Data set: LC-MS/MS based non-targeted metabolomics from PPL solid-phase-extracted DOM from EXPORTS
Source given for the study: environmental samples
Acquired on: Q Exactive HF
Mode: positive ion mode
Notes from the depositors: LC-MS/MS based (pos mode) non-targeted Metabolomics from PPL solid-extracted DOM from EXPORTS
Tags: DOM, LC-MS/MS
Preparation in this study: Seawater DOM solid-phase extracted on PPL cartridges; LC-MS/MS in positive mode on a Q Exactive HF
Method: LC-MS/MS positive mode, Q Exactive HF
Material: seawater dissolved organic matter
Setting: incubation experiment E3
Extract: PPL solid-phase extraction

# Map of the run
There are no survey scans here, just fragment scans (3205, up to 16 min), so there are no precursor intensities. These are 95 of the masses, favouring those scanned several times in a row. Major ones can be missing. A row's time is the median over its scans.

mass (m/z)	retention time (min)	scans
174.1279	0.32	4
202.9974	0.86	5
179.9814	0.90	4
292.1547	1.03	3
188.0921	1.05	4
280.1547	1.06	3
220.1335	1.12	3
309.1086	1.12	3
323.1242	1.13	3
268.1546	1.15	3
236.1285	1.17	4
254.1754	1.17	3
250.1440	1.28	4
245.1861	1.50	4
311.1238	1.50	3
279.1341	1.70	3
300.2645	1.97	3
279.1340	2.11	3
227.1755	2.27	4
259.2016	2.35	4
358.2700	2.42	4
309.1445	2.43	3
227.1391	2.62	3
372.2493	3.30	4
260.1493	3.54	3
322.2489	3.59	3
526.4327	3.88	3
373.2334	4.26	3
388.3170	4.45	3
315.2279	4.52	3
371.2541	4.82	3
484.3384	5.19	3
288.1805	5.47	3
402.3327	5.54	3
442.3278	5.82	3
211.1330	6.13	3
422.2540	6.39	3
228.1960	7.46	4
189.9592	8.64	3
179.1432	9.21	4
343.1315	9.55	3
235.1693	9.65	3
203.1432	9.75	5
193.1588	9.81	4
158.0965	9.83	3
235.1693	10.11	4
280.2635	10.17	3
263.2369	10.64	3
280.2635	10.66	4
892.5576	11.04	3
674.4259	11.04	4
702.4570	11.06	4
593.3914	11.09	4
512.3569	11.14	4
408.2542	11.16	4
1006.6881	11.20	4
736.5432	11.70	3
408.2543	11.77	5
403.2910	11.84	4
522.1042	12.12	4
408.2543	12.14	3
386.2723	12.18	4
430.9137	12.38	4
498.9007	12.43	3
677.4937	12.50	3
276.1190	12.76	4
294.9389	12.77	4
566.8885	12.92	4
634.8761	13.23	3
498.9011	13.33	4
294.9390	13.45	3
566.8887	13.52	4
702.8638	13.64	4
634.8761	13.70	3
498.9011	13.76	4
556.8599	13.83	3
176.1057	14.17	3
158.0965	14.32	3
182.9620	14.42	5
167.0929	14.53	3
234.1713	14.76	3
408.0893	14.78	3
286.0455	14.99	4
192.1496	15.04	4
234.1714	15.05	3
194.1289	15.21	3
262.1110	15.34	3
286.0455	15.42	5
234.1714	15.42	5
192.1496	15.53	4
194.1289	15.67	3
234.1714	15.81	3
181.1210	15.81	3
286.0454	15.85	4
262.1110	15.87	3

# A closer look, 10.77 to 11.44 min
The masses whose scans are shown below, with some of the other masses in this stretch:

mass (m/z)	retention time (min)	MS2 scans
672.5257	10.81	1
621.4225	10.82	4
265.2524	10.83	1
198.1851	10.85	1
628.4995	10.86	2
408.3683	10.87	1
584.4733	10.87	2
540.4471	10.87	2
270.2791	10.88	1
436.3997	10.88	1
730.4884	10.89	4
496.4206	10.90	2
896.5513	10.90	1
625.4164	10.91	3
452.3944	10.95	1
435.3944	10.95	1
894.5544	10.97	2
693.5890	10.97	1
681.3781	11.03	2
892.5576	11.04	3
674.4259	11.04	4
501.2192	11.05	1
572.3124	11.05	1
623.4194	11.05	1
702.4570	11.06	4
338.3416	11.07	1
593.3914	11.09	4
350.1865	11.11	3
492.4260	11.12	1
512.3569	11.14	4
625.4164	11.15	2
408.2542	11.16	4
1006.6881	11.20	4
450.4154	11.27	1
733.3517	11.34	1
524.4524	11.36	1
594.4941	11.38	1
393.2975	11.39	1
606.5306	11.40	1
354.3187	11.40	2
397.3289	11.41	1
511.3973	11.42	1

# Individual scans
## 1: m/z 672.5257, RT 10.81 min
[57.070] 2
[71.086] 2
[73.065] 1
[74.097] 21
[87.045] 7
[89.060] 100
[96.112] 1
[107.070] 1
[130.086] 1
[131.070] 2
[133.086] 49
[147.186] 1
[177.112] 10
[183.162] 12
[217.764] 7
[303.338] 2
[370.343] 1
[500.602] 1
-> Best ion formula, uncertain: C34H74NO11+.
Peaks: 87.045 C4H7O2+ | 89.060 C4H9O2+ | 133.086 C6H13O3+ | 177.112 C8H17O4+

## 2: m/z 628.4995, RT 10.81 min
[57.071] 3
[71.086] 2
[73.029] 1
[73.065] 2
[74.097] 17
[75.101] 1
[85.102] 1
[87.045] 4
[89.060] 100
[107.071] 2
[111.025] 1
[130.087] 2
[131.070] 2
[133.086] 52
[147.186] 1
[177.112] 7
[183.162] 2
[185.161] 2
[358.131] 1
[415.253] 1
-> [M+NH4]+ of C32H66O10; a weak lead is CCCCCCCCCCCCCCOCCOCCOCCOCCOCCOCCOCCOCCOCCO or something close to it.
Peaks: 87.045 C4H7O2+ | 89.060 C4H9O2+ | 133.086 C6H13O3+ | 177.112 C8H17O4+

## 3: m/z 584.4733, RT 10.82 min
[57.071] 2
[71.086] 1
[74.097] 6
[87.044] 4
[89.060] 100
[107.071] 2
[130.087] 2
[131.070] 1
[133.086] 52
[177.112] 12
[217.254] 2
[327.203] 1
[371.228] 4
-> [M+NH4]+ of C30H62O9; a weak lead is CCCCCCCCCCCCCCOCCOCCOCCOCCOCCOCCOCCOCCO or something close to it. Likely class: Organooxygen compounds.
Peaks: 87.044 C4H7O2+ | 89.060 C4H9O2+ | 133.086 C6H13O3+ | 177.112 C8H17O4+

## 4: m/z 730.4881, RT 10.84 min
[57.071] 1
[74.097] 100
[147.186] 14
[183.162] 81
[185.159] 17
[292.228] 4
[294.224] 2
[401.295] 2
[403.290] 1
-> Fragments with one fitting formula: 74.097 C4H12N+. Formula candidates: C42H68NO9+, score 0.43. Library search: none.

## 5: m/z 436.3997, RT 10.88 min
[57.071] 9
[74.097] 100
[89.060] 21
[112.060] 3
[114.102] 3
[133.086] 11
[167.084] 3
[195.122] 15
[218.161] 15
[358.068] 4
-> Best ion formula, uncertain: C24H54NO5+. Likely class: Organooxygen compounds.
Peaks: 57.071 C4H9+ | 195.122 C8H19O5+

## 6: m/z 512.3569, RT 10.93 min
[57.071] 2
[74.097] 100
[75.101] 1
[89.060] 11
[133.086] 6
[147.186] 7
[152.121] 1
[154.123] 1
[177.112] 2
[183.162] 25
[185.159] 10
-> Fragments with one fitting formula: 133.086 C6H13O3+, 89.060 C4H9O2+, 74.097 C4H12N+. Formula candidates: C28H50NO7+, score 0.28. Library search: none.

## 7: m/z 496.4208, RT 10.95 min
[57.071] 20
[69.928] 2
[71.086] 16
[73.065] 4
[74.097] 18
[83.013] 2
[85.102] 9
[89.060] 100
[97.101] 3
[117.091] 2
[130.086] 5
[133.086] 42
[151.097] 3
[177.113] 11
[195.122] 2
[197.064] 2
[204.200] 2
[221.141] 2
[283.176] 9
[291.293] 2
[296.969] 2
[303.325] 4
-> [M+NH4]+ of C26H54O7; a weak lead is 3,6,9,12,15,18-Hexaoxadotriacontan-1-ol, CCCCCCCCCCCCCCOCCOCCOCCOCCOCCOCCO or something close to it.
Peaks: 57.071 C4H9+ | 71.086 C5H11+ | 85.102 C6H13+ | 283.176 C12H27O7+

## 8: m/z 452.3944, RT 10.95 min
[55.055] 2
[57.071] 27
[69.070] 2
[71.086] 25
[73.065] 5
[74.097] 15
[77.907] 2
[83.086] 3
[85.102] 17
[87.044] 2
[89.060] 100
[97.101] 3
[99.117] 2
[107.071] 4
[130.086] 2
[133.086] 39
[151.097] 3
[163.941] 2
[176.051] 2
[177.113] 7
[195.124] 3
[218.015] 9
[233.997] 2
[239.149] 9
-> [M+NH4]+ of C24H50O6; a weak lead is CCCCCCCCCCCCCCOCCOCCOCCOCCOCCO or something close to it.
Peaks: 57.071 C4H9+ | 71.086 C5H11+ | 73.065 C4H9O+ | 85.102 C6H13+ | 107.071 C4H11O3+

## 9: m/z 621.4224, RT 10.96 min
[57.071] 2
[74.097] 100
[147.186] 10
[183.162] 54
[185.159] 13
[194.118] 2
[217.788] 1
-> Fragments with one fitting formula: 74.097 C4H12N+. Formula candidates: C33H57N4O7+, score 0.11. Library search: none.

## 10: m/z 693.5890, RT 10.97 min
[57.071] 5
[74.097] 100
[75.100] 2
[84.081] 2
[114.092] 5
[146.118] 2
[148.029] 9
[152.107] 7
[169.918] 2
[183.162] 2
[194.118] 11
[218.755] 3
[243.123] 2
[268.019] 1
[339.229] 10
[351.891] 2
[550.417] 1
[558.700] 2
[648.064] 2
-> Fragments with one fitting formula: 152.107 C9H14NO+, 114.092 C6H12NO+, 74.097 C4H12N+. Formula candidates: C40H77N4O5+, score 0.21. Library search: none.

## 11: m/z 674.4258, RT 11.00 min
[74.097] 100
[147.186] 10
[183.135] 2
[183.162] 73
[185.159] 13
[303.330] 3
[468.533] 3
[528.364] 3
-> Fragments with one fitting formula: 74.097 C4H12N+. Formula candidates: C38H60NO9+, score 0.41. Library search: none.

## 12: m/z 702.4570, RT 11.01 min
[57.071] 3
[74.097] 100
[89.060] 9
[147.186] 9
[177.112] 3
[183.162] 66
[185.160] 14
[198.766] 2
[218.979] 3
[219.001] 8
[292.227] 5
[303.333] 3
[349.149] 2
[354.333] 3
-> Best ion formula, uncertain: C40H64NO9+. This ion alone may not settle the call.
Peaks: 74.097 C4H12N+ | 292.227 C18H30NO2+

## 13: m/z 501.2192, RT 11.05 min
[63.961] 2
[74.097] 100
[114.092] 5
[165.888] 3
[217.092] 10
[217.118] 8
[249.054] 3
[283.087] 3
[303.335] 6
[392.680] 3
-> Fragments with one fitting formula: 114.092 C6H12NO+, 74.097 C4H12N+. No confident formula. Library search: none.

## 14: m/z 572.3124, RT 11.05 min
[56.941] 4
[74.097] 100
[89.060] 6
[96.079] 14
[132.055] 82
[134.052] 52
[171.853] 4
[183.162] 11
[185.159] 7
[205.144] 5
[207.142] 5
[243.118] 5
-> Fragments with one fitting formula: 89.060 C4H9O2+, 74.097 C4H12N+. No confident formula. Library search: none.

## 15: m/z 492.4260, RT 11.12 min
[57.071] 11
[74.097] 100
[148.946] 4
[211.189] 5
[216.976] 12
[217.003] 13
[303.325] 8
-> Best ion formula, uncertain: C27H58NO6+. This ion alone may not settle the call.
Peaks: 57.071 C4H9+ | 74.097 C4H12N+

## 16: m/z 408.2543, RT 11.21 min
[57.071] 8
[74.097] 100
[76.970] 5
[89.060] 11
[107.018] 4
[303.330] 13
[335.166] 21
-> Fragments with one fitting formula: 89.060 C4H9O2+, 74.097 C4H12N+, 57.071 C4H9+. Formula candidates: C26H34NO3+, score 0.41. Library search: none.

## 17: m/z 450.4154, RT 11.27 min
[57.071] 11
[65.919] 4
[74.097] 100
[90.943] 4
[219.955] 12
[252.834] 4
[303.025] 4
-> Fragments with one fitting formula: 74.097 C4H12N+, 57.071 C4H9+. No confident formula. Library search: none.

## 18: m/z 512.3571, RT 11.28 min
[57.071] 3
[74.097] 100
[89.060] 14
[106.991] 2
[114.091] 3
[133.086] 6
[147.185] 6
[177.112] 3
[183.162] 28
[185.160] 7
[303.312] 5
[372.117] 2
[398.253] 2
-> Fragments with one fitting formula: 133.086 C6H13O3+, 89.060 C4H9O2+, 74.097 C4H12N+. Formula candidates: C28H50NO7+, score 0.22. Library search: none.

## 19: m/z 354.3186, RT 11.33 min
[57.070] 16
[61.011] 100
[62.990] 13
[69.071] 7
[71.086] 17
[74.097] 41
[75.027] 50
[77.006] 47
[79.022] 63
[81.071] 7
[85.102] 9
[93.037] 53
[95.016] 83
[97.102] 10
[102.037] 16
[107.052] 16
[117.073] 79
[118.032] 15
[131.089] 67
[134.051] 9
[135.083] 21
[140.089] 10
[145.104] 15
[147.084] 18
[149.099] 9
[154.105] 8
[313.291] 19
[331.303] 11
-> Fragments with one fitting formula: 97.102 C7H13+, 85.102 C6H13+, 81.071 C6H9+, 74.097 C4H12N+, 71.086 C5H11+, 69.071 C5H9+, 57.070 C4H9+. No confident formula. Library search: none.

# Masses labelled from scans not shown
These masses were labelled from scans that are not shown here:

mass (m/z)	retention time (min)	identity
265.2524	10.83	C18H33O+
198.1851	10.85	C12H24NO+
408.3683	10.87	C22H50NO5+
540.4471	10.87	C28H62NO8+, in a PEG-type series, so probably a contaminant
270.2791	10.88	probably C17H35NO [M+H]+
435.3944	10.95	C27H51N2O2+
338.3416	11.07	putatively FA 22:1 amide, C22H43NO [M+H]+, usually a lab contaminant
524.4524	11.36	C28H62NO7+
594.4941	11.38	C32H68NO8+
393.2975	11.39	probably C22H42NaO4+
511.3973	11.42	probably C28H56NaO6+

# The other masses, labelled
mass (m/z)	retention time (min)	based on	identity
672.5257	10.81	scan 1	tentatively C34H74NO11+, in a PEG-type series, so probably a contaminant
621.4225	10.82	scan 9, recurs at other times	unassigned (perhaps background, or a peak's tail)
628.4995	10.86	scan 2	tentatively CCCCCCCCCCCCCCOCCOCCOCCOCCOCCOCCOCCOCCOCCO or an isomer, C32H66O10 [M+NH4]+, usually a lab contaminant
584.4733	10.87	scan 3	tentatively CCCCCCCCCCCCCCOCCOCCOCCOCCOCCOCCOCCOCCO or an isomer, C30H62O9 [M+NH4]+, usually a lab contaminant
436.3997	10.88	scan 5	tentatively C24H54NO5+
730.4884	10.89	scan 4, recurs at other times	unassigned (perhaps background, or a peak's tail)
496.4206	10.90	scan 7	tentatively 3,6,9,12,15,18-Hexaoxadotriacontan-1-ol or an isomer, C26H54O7 [M+NH4]+, usually a lab contaminant
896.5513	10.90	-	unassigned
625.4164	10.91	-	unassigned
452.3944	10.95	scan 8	tentatively CCCCCCCCCCCCCCOCCOCCOCCOCCOCCO or an isomer, C24H50O6 [M+NH4]+, usually a lab contaminant
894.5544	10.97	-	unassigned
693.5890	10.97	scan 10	unassigned
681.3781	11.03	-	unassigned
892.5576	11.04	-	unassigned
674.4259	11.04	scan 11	unassigned
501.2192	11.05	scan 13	unassigned
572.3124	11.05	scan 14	unassigned
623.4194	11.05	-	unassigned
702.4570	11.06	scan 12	tentatively C40H64NO9+
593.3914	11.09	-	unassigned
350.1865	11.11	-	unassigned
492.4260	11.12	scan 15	tentatively C27H58NO6+
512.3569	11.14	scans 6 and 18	unassigned
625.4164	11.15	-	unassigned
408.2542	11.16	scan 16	unassigned
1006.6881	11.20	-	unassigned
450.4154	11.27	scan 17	unassigned
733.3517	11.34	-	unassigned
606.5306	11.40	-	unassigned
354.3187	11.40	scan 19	unassigned
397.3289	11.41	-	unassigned